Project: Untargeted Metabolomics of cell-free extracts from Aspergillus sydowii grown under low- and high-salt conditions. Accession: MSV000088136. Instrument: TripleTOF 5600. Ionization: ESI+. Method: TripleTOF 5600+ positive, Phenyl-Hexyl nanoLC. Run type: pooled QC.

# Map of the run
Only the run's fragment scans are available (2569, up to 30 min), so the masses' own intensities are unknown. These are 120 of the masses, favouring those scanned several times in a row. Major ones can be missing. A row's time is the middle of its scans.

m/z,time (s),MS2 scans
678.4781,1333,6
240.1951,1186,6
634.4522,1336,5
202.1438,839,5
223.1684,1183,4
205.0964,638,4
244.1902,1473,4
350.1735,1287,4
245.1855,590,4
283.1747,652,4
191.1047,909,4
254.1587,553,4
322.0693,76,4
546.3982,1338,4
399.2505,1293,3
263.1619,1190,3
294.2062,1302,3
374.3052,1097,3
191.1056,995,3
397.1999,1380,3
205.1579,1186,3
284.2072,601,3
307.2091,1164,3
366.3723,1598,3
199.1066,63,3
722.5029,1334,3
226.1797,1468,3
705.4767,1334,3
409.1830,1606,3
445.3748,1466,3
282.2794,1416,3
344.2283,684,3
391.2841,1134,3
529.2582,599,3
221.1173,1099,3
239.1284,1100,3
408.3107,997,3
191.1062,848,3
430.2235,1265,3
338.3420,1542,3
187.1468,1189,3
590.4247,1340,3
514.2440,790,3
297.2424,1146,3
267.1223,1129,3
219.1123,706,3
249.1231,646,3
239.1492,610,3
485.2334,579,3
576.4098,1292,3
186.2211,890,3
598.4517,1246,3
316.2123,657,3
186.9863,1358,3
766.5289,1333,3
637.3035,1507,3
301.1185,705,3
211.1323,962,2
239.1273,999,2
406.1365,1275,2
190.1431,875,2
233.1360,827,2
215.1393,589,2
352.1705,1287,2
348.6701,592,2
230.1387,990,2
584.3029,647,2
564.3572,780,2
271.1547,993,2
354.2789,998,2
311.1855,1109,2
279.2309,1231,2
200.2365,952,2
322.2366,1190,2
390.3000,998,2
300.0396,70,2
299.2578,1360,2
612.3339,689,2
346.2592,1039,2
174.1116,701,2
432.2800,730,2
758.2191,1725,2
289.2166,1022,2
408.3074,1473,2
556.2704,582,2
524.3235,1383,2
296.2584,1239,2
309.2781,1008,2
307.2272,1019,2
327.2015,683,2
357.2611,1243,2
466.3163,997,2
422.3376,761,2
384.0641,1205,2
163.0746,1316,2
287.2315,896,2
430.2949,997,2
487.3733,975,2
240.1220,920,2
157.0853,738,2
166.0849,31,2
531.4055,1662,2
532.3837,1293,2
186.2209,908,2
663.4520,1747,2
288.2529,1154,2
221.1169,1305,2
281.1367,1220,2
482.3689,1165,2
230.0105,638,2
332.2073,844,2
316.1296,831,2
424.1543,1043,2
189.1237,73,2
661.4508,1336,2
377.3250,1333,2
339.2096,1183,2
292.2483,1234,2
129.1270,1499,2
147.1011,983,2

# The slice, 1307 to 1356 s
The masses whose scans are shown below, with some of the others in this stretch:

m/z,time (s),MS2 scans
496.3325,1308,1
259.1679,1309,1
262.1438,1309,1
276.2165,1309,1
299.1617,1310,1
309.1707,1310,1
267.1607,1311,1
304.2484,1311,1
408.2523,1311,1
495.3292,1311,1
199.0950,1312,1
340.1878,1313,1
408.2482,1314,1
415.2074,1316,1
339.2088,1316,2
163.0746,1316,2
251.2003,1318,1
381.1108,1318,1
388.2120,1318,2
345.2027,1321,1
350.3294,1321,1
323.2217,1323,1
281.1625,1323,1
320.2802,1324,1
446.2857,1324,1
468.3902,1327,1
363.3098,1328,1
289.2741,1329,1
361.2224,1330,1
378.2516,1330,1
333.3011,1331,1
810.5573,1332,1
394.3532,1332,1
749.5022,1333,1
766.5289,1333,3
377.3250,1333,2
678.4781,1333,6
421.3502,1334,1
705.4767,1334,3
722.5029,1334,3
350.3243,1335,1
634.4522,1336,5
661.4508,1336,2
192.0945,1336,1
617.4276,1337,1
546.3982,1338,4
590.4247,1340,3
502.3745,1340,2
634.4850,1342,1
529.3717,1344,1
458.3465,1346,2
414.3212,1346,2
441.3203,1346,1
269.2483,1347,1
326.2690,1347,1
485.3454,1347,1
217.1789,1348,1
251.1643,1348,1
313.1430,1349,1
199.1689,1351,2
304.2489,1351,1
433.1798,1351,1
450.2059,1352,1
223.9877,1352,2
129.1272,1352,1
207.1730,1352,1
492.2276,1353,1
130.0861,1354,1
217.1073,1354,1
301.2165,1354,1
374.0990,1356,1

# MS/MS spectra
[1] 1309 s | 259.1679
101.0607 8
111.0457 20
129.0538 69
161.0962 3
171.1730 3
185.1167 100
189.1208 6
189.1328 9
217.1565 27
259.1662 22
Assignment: Mass differences fit C2H2O to 217.1565. Small ions: 111.0457 C6H7O2+.

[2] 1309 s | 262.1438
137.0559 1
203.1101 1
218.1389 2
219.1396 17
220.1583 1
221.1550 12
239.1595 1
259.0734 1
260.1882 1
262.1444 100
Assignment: Best ion formula, uncertain: C15H20NO3+. Confidence 0.61.
Peaks: 219.1396 = C14H19O2+ (HNCO lost); 262.1444 = C15H20NO3+ (precursor)

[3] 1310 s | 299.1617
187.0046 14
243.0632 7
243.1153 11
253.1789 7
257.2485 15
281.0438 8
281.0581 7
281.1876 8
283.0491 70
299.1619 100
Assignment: The ion is C17H24NaO3+. Another ion of the same compound would help confirm this.

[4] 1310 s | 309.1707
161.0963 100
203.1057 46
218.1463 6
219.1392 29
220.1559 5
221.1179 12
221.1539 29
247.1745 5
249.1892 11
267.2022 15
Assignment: Formula candidates: C17H25O5+, score 0.33.

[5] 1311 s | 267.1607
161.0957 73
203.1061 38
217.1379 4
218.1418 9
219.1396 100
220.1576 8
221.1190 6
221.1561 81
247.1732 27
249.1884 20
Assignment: Likely formula C15H22O4 ([M+H]+, ion C15H23O4+). Confidence 0.89.
Peaks: 161.0957 = C11H13O+; 203.1061 = C13H15O2+; 219.1396 = C14H19O2+ (CH4O2 lost); 221.1190 = C13H17O3+ (C2H6O lost); 221.1561 = C14H21O2+ (CH2O2 lost)

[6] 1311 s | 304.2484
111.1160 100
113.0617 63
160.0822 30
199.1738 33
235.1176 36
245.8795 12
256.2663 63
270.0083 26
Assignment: Tentatively 2,2,4-Trimethyl-1,3-pentadienol diisobutyrate, CC(C)C(=O)OCC(C)(C)C(OC(=O)C(C)C)C(C)C (C16H30O4, [M+NH4]+).

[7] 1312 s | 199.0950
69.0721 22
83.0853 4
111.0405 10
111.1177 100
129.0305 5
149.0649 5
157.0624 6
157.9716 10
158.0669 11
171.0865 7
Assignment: Formula candidates: C10H15O4+, score 0.31.

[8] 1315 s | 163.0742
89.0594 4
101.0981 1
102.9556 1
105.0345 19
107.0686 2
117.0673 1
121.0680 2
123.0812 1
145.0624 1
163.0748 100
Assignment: Best ion formula, uncertain: C10H11O2+. Confidence 0.65.
Ranked candidates for C10H10O2 [M+H]+: 0.38 Benzoylacetone, CC(=O)CC(=O)c1ccccc1; 0.62 something else
Peaks: 105.0345 = C7H5O+ (C3H6O lost); 163.0748 = C10H11O2+ (precursor)

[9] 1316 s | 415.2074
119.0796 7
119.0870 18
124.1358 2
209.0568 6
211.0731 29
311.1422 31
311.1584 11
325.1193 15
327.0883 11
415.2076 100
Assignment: Best ion formula, uncertain: C22H32NaO6+. Another ion of the same compound would help confirm this. Confidence 0.78.
Peaks: 119.0870 = C9H11+; 209.0568 = C12H10NaO2+; 211.0731 = C12H12NaO2+; 415.2076 = C22H32NaO6+ (precursor)

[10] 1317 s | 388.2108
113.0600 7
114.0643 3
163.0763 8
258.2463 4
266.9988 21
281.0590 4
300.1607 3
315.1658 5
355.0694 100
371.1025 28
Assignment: Reads as siloxane background ion. Confidence 0.95.

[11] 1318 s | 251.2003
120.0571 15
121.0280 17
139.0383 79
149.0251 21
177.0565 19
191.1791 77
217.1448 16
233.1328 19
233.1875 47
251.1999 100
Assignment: The ion is C16H27O2+.

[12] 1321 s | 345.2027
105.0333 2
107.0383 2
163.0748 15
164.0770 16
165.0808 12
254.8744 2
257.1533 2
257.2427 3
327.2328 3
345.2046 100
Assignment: The ion is C19H30NaO4+. Another ion of the same compound would help confirm this.

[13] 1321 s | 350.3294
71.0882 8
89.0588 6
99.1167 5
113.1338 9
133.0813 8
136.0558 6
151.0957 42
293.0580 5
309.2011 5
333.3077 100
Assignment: Best ion formula, uncertain: C19H44NO4+. This scan alone may not settle the call.

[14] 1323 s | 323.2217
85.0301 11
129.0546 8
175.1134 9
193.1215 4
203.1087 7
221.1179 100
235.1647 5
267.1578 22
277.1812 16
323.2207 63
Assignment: Likely formula C19H30O4 ([M+H]+, ion C19H31O4+). Confidence 0.86.
Peaks: 85.0301 = C4H5O2+; 129.0546 = C6H9O3+; 175.1134 = C12H15O+; 193.1215 = C12H17O2+; 221.1179 = C13H17O3+; 267.1578 = C15H23O4+ (C4H8 lost); 277.1812 = C17H25O3+ (C2H6O lost); 323.2207 = C19H31O4+ (precursor)

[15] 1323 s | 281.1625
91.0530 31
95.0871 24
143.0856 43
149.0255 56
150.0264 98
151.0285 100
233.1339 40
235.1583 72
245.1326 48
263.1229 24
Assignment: Mass differences fit CH2O2 to 235.1583. Small ions: 95.0871 C7H11+.

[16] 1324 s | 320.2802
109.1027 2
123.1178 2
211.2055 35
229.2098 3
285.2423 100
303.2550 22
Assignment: Probably MG 14:0, C17H34O4, as [M+NH4]+. Confidence 0.76.
Peaks: 211.2055 = C14H27O+; 285.2423 = C17H33O3+ (H2O + NH3 lost); 303.2550 = C17H35O4+ (NH3 lost)

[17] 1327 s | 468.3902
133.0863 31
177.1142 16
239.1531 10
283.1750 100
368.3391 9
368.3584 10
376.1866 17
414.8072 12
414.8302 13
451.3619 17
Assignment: Likely formula C24H50O7 ([M+NH4]+, ion C24H54NO7+). Confidence 0.92. Likely class: Organooxygen compounds.
Ranked candidates for C24H50O7 [M+NH4]+: 0.45 Hexaethylene glycol monododecyl ether, CCCCCCCCCCCCOCCOCCOCCOCCOCCOCCO; 0.04 CCCCCCCCCCC(C)OCCOCCOCCOCCOCCOCCO (in silico); 0.03 CCCCCCCC(CCCC)OCCOCCOCCOCCOCCOCCO; 0.48 something else
Peaks: 283.1750 = C12H27O7+; 451.3619 = C24H51O7+ (NH3 lost)

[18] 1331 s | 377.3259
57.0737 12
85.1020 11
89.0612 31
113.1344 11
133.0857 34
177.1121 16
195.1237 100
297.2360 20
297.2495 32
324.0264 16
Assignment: Small ions: 113.1344 C8H17+, 89.0612 C4H9O2+, 85.1020 C6H13+. Often a marker: 89.0612 (polyethylene glycol unit); isomers are possible.

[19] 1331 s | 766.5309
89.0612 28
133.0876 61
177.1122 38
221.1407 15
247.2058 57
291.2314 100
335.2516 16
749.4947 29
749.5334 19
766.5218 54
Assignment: Small ions: 89.0612 C4H9O2+. Often a marker: 89.0612 (polyethylene glycol unit); isomers are possible.

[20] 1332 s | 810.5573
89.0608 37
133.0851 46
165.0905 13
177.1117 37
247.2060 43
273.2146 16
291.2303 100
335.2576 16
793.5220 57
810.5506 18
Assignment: Tentatively CCCCCCCCCc1ccc(OCCOCCOCCOCCOCCOCCOCCOCCOCCOCCOCCOCCOCCO)cc1 (C41H76O14, [M+NH4]+). Confidence 0.68. Likely class: Phenol ethers.
Ranked candidates for C41H76O14 [M+NH4]+: 0.68 CCCCCCCCCc1ccc(OCCOCCOCCOCCOCCOCCOCCOCCOCCOCCOCCOCCOCCO)cc1; 0.32 something else
Peaks: 89.0608 = C4H9O2+; 133.0851 = C6H13O3+; 165.0905 = C10H13O2+; 177.1117 = C8H17O4+; 247.2060 = C17H27O+; 291.2303 = C19H31O2+; 335.2576 = C21H35O3+; 810.5506 = C41H80NO14+ (precursor)

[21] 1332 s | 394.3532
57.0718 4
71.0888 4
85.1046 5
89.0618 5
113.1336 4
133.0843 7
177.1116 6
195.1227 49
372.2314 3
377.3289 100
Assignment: The ion is C21H48NO5+. Another ion of the same compound would help confirm this. Confidence 0.93.
Peaks: 195.1227 = C8H19O5+; 377.3289 = C21H45O5+ (NH3 lost)

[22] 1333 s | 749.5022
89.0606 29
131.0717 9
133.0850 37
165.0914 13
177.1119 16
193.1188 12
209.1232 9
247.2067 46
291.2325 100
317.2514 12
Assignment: Best ion formula, uncertain: C39H73O13+. Confidence 0.78.
Peaks: 89.0606 = C4H9O2+; 131.0717 = C6H11O3+; 133.0850 = C6H13O3+; 165.0914 = C10H13O2+; 177.1119 = C8H17O4+; 247.2067 = C17H27O+; 291.2325 = C19H31O2+; 317.2514 = C21H33O2+

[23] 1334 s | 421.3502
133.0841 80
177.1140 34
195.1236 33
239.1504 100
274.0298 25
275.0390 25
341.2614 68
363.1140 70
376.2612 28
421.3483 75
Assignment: Likely formula C23H48O6 ([M+H]+, ion C23H49O6+).

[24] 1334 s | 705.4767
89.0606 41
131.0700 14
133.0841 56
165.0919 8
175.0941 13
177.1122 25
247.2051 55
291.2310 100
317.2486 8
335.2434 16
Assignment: Tentatively CCCCCCCCCc1ccc(OCCOCCOCCOCCOCCOCCOCCOCCOCCOCCOCCO)cc1 or a related isomer (C37H68O12, [M+H]+). Confidence 0.52. Likely class: Phenol ethers.
Ranked candidates for C37H68O12 [M+H]+: 0.39 CCCCCCCCCc1ccc(OCCOCCOCCOCCOCCOCCOCCOCCOCCOCCOCCO)cc1; 0.61 something else
Peaks: 89.0606 = C4H9O2+; 131.0700 = C6H11O3+; 165.0919 = C10H13O2+; 177.1122 = C8H17O4+; 247.2051 = C17H27O+; 291.2310 = C19H31O2+; 317.2486 = C21H33O2+; 335.2434 = C17H35O6+

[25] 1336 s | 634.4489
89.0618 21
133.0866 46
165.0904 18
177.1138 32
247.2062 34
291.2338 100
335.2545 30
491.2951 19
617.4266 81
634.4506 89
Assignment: Tentatively Nonoxynol-9, CCCCCCCCCc1ccc(OCCOCCOCCOCCOCCOCCOCCOCCOCCO)cc1 (C33H60O10, [M+NH4]+). Confidence 0.50. Likely class: Phenol ethers.
Ranked candidates for C33H60O10 [M+NH4]+: 0.50 Nonoxynol-9, CCCCCCCCCc1ccc(OCCOCCOCCOCCOCCOCCOCCOCCOCCO)cc1; 0.07 CCC(C)CCC(CC)c1ccc(OCCOCCOCCOCCOCCOCCOCCOCCOCCO)cc1; 0.06 CCC(C)CC(C)(CC)c1ccc(OCCOCCOCCOCCOCCOCCOCCOCCOCCO)cc1; 0.05 CCCCCCC(C)(C)c1ccc(OCCOCCOCCOCCOCCOCCOCCOCCOCCO)cc1; 0.32 something else
Peaks: 133.0866 = C6H13O3+; 165.0904 = C10H13O2+; 177.1138 = C8H17O4+; 247.2062 = C17H27O+; 291.2338 = C19H31O2+; 617.4266 = C33H61O10+ (NH3 lost); 634.4506 = C33H64NO10+ (precursor)

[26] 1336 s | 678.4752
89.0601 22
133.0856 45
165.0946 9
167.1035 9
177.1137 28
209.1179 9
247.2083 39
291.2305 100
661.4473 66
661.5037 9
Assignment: Likely formula C35H64O11 ([M+NH4]+, ion C35H68NO11+). Confidence 0.75.
Ranked candidates for C35H64O11 [M+NH4]+: 0.27 CCCCCCCCCc1ccc(OCCOCCOCCOCCOCCOCCOCCOCCOCCOCCO)cc1; 0.16 CCCCCCC(C)(C)c1ccc(OCCOCCOCCOCCOCCOCCOCCOCCOCCOCCO)cc1; 0.04 CC(C)CC(C)CC(C)c1ccc(OCCOCCOCCOCCOCCOCCOCCOCCOCCOCCO)cc1; 0.53 something else
Peaks: 89.0601 = C4H9O2+; 133.0856 = C6H13O3+; 177.1137 = C8H17O4+; 209.1179 = C12H17O3+; 247.2083 = C17H27O+; 291.2305 = C19H31O2+; 661.4473 = C35H65O11+ (NH3 lost)

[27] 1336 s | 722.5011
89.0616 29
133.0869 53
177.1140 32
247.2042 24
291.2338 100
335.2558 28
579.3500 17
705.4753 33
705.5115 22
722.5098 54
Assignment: Comes out with scan 24, and the two masses fit one molecule, C37H68O12, as [M+H]+ there and [M+NH4]+ here. Tentatively CCCCCCCCCc1ccc(OCCOCCOCCOCCOCCOCCOCCOCCOCCOCCOCCO)cc1 or a related isomer (C37H68O12, [M+NH4]+). Confidence 0.51.
Ranked candidates for C37H68O12 [M+NH4]+: 0.26 CCCCCCCCCc1ccc(OCCOCCOCCOCCOCCOCCOCCOCCOCCOCCOCCO)cc1; 0.14 CCCCCCC(C)(C)c1ccc(OCCOCCOCCOCCOCCOCCOCCOCCOCCOCCOCCO)cc1; 0.03 CCC(C)CCC(CC)c1ccc(OCCOCCOCCOCCOCCOCCOCCOCCOCCOCCOCCO)cc1; 0.57 something else
Peaks: 89.0616 = C4H9O2+; 133.0869 = C6H13O3+; 177.1140 = C8H17O4+; 247.2042 = C17H27O+; 291.2338 = C19H31O2+; 335.2558 = C21H35O3+; 705.4753 = C37H69O12+ (NH3 lost); 722.5098 = C37H72NO12+ (precursor)

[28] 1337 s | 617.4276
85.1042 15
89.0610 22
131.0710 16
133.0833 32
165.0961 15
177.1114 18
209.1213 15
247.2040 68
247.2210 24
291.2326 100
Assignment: Elutes with scan 25, and the two masses fit one molecule, C33H60O10, as [M+NH4]+ there and [M+H]+ here. [M+H]+ of C33H60O10; probably Nonoxynol-9, CCCCCCCCCc1ccc(OCCOCCOCCOCCOCCOCCOCCOCCOCCO)cc1 or a near isomer. Confidence 0.86.
Ranked candidates for C33H60O10 [M+H]+: 0.36 Nonoxynol-9, CCCCCCCCCc1ccc(OCCOCCOCCOCCOCCOCCOCCOCCOCCO)cc1; 0.13 CCC(C)CC(C)(CC)c1ccc(OCCOCCOCCOCCOCCOCCOCCOCCOCCO)cc1; 0.09 CCC(C)CCC(CC)c1ccc(OCCOCCOCCOCCOCCOCCOCCOCCOCCO)cc1; 0.06 CCCCCCC(C)(C)c1ccc(OCCOCCOCCOCCOCCOCCOCCOCCOCCO)cc1; 0.36 something else
Peaks: 89.0610 = C4H9O2+; 131.0710 = C6H11O3+; 177.1114 = C8H17O4+; 247.2040 = C17H27O+; 291.2326 = C19H31O2+

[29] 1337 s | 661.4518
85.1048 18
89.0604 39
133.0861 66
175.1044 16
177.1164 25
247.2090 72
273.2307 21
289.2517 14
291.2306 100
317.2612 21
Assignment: Elutes with scan 26, and the two masses fit one molecule, C35H64O11, as [M+NH4]+ there and [M+H]+ here. Tentatively CCCCCCCCCc1ccc(OCCOCCOCCOCCOCCOCCOCCOCCOCCOCCO)cc1 or a related isomer (C35H64O11, [M+H]+). Confidence 0.52.
Ranked candidates for C35H64O11 [M+H]+: 0.35 CCCCCCCCCc1ccc(OCCOCCOCCOCCOCCOCCOCCOCCOCCOCCO)cc1; 0.04 CCCCCCCCCc1ccccc1OCCOCCOCCOCCOCCOCCOCCOCCOCCOCCO; 0.61 something else
Peaks: 89.0604 = C4H9O2+; 133.0861 = C6H13O3+; 289.2517 = C20H33O+; 291.2306 = C19H31O2+

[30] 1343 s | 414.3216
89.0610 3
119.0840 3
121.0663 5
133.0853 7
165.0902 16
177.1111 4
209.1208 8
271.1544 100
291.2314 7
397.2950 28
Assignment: The ion is C23H44NO5+. Confidence 0.99.
Peaks: 121.0663 = C8H9O+; 165.0902 = C10H13O2+; 271.1544 = C14H23O5+; 397.2950 = C23H41O5+ (NH3 lost)

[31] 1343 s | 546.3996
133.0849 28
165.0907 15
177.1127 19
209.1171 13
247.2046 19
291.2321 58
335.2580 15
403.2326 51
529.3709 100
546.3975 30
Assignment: Likely formula C29H52O8 ([M+NH4]+, ion C29H56NO8+). Confidence 0.98. Likely class: Benzene and substituted derivatives.
Ranked candidates for C29H52O8 [M+NH4]+: 0.31 CCCCCCC(C)(C)c1ccc(OCCOCCOCCOCCOCCOCCOCCO)cc1; 0.15 CCCCCCCCCc1ccc(OCCOCCOCCOCCOCCOCCOCCO)cc1; 0.05 CCC(C)CCC(CC)c1ccc(OCCOCCOCCOCCOCCOCCOCCO)cc1; 0.04 CC(C)CCCCCCc1ccc(OCCOCCOCCOCCOCCOCCOCCO)cc1; 0.45 something else
Peaks: 165.0907 = C10H13O2+; 209.1171 = C12H17O3+; 247.2046 = C17H27O+; 291.2321 = C19H31O2+; 403.2326 = C20H35O8+; 529.3709 = C29H53O8+ (NH3 lost); 546.3975 = C29H56NO8+ (precursor)

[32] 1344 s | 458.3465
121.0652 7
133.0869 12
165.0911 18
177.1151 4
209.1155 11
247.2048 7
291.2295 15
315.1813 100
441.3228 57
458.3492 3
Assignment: Likely formula C25H44O6 ([M+NH4]+, ion C25H48NO6+). Confidence 0.99. Likely class: Benzene and substituted derivatives.
Ranked candidates for C25H44O6 [M+NH4]+: 0.50 CCCCCCC(C)(C)c1ccc(OCCOCCOCCOCCOCCO)cc1; 0.06 CCCCCCCCCc1ccc(OCCOCCOCCOCCOCCO)cc1; 0.04 CCC(C)CCC(CC)c1ccc(OCCOCCOCCOCCOCCO)cc1; 0.04 CCCCCC(C)(CC)c1ccc(OCCOCCOCCOCCOCCO)cc1; 0.36 something else
Peaks: 121.0652 = C8H9O+; 165.0911 = C10H13O2+; 247.2048 = C17H27O+; 315.1813 = C16H27O6+; 441.3228 = C25H45O6+ (NH3 lost); 458.3492 = C25H48NO6+ (precursor)

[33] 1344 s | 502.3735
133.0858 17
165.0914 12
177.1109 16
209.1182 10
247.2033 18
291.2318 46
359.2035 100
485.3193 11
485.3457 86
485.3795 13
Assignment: Best ion formula, uncertain: C27H52NO7+. Another ion of the same compound would help confirm this.

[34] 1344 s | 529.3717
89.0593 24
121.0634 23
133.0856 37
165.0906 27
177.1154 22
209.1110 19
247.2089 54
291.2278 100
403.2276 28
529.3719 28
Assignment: Likely formula C29H52O8 ([M+H]+, ion C29H53O8+). Some main peaks are unassigned, so the spectrum may be mixed.

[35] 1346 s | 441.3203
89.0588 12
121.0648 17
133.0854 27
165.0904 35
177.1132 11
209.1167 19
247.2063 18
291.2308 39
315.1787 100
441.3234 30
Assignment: Comes out with scan 32, and together they fit one molecule, C25H44O6, as [M+NH4]+ there and [M+H]+ here. The ion is then C25H45O6+.
Ranked candidates for C25H44O6 [M+H]+: 0.23 CCCCCCC(C)(C)c1ccc(OCCOCCOCCOCCOCCO)cc1; 0.22 CCCCCCCCCc1ccc(OCCOCCOCCOCCOCCO)cc1; 0.55 something else
Peaks: 121.0648 = C8H9O+; 165.0904 = C10H13O2+; 209.1167 = C12H17O3+; 247.2063 = C17H27O+; 291.2308 = C19H31O2+; 315.1787 = C16H27O6+; 441.3234 = C25H45O6+ (precursor)

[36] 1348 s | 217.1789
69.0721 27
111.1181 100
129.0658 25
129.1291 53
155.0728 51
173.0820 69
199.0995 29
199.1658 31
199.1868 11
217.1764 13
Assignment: Likely formula C12H24O3 ([M+H]+, ion C12H25O3+).

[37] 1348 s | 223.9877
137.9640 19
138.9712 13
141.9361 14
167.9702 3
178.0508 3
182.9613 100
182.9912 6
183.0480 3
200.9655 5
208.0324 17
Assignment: Reads as inorganic or metal-containing ion. Confidence 0.80.

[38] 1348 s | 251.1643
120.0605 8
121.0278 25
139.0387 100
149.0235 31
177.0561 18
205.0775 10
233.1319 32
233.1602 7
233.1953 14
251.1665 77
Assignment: Likely formula C15H22O3 ([M+H]+, ion C15H23O3+). Confidence 0.96. Likely class: Benzene and substituted derivatives.
Peaks: 121.0278 = C7H5O2+; 139.0387 = C7H7O3+; 251.1665 = C15H23O3+ (precursor)

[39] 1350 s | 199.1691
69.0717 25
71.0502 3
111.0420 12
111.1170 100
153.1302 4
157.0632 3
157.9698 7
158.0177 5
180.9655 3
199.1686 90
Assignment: The ion is C12H23O2+. Confidence 0.92.
Peaks: 69.0717 = C5H9+; 111.1170 = C8H15+ (C4H8O2 lost); 199.1686 = C12H23O2+ (precursor)

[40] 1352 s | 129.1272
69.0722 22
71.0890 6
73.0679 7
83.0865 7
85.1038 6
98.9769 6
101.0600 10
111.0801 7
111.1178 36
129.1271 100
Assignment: The ion is C8H17O+. This scan alone may not settle the call.

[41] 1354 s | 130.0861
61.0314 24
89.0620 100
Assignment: The ion is C6H12NO2+. This scan alone may not settle the call. Some main peaks are unassigned, so the spectrum may be mixed.

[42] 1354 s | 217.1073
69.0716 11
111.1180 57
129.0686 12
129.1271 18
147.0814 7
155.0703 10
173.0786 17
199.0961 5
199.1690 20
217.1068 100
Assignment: Small ions: 111.1180 C8H15+, 69.0716 C5H9+.

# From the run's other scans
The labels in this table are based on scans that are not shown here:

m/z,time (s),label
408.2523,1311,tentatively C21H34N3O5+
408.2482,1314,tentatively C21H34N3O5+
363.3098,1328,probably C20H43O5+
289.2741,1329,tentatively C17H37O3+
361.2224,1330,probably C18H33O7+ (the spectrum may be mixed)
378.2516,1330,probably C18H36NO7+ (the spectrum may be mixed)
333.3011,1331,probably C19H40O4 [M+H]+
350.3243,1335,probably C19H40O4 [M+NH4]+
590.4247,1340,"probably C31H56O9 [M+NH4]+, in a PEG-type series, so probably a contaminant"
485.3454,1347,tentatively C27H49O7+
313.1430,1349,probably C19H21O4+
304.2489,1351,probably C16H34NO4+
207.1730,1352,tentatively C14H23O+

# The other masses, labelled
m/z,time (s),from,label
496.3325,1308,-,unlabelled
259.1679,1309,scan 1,unlabelled
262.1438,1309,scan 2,tentatively C15H20NO3+
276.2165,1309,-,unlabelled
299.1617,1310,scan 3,probably C17H24NaO3+
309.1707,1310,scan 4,unlabelled
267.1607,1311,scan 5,probably C15H22O4 [M+H]+
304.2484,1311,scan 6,"tentatively 2,2,4-Trimethyl-1,3-pentadienol diisobutyrate, C16H30O4 [M+NH4]+, usually a lab contaminant"
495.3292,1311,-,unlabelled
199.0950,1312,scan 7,unlabelled
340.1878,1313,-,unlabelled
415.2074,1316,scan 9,tentatively C22H32NaO6+
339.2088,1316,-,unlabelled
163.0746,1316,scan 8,tentatively C10H11O2+
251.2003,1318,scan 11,probably C16H27O2+
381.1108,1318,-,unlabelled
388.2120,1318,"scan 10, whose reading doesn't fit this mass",unlabelled
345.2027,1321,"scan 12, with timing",probably [M+Na]+ of the molecule that gives 323.2217 (C19H30O4)
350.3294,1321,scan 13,tentatively C19H44NO4+
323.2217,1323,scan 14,probably C19H30O4 [M+H]+
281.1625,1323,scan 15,unlabelled
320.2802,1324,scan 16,"likely MG 14:0, C17H34O4 [M+NH4]+"
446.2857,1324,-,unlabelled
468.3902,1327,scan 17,probably C24H50O7 [M+NH4]+
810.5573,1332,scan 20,"tentatively CCCCCCCCCc1ccc(OCCOCCOCCOCCOCCOCCOCCOCCOCCOCCOCCOCCOCCO)cc1, C41H76O14 [M+NH4]+, usually a lab contaminant"
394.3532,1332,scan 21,probably C21H48NO5+
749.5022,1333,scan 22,tentatively C39H73O13+
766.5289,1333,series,"likely a PEG-type polymer or detergent, one of a series 44.026 Da apart in neutral mass"
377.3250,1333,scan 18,unlabelled
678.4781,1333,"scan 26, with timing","probably [M+NH4]+ of the molecule that gives 661.4508 (C35H64O11), usually a lab contaminant"
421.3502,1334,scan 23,probably C23H48O6 [M+H]+
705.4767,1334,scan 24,"tentatively CCCCCCCCCc1ccc(OCCOCCOCCOCCOCCOCCOCCOCCOCCOCCOCCO)cc1 or an isomer, C37H68O12 [M+H]+, usually a lab contaminant"
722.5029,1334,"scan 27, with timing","probably [M+NH4]+ of the molecule that gives 705.4767 (C37H68O12), usually a lab contaminant"
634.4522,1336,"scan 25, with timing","probably [M+NH4]+ of the molecule that gives 617.4276 (likely Nonoxynol-9 or an isomer), usually a lab contaminant"
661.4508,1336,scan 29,"tentatively CCCCCCCCCc1ccc(OCCOCCOCCOCCOCCOCCOCCOCCOCCOCCO)cc1 or an isomer, C35H64O11 [M+H]+, usually a lab contaminant"
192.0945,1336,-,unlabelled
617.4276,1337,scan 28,"likely Nonoxynol-9 or an isomer, C33H60O10 [M+H]+, usually a lab contaminant"
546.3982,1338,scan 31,"probably C29H52O8 [M+NH4]+, in a PEG-type series, so probably a contaminant"
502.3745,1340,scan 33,"tentatively C27H52NO7+, in a PEG-type series, so probably a contaminant"
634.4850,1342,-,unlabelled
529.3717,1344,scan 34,probably C29H52O8 [M+H]+ (the spectrum may be mixed)
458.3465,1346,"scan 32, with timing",probably [M+NH4]+ of the molecule that gives 441.3203 (C25H44O6)
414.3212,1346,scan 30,"C23H44NO5+, in a PEG-type series, so probably a contaminant"
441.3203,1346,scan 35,probably C25H44O6 [M+H]+
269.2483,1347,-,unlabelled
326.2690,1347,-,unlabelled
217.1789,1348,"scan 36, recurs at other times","probably C12H24O3 [M+H]+ (perhaps background, or a peak's tail)"
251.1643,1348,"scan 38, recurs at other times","probably C15H22O3 [M+H]+ (perhaps background, or a peak's tail)"
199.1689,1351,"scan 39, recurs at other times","C12H23O2+ (perhaps background, or a peak's tail)"
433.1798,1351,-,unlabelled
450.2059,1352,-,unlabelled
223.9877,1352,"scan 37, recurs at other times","probably an inorganic or metal-containing ion (perhaps background, or a peak's tail)"
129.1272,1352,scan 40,probably C8H17O+
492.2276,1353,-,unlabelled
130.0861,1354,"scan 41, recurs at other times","probably C6H12NO2+ (the spectrum may be mixed) (perhaps background, or a peak's tail)"
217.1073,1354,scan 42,unlabelled
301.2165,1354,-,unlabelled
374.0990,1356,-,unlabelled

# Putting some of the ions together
- At 1323 s, 2 masses probably come from one molecule, C19H30O4: 323.2217 [M+H]+ and 345.2027 [M+Na]+.
- At 1334 s, 2 masses probably come from one molecule, tentatively CCCCCCCCCc1ccc(OCCOCCOCCOCCOCCOCCOCCOCCOCCOCCOCCO)cc1 or an isomer (C37H68O12), usually a lab contaminant: 705.4767 [M+H]+ and 722.5029 [M+NH4]+.
- At 1336 s, 2 masses probably come from one molecule, tentatively CCCCCCCCCc1ccc(OCCOCCOCCOCCOCCOCCOCCOCCOCCOCCO)cc1 or an isomer (C35H64O11), usually a lab contaminant: 661.4508 [M+H]+ and 678.4781 [M+NH4]+.
- At 1337 s, 2 masses probably come from one molecule, likely Nonoxynol-9 or an isomer (C33H60O10), usually a lab contaminant: 617.4276 [M+H]+ and 634.4522 [M+NH4]+.
- At 1346 s, 2 masses probably come from one molecule, C25H44O6: 441.3203 [M+H]+ and 458.3465 [M+NH4]+.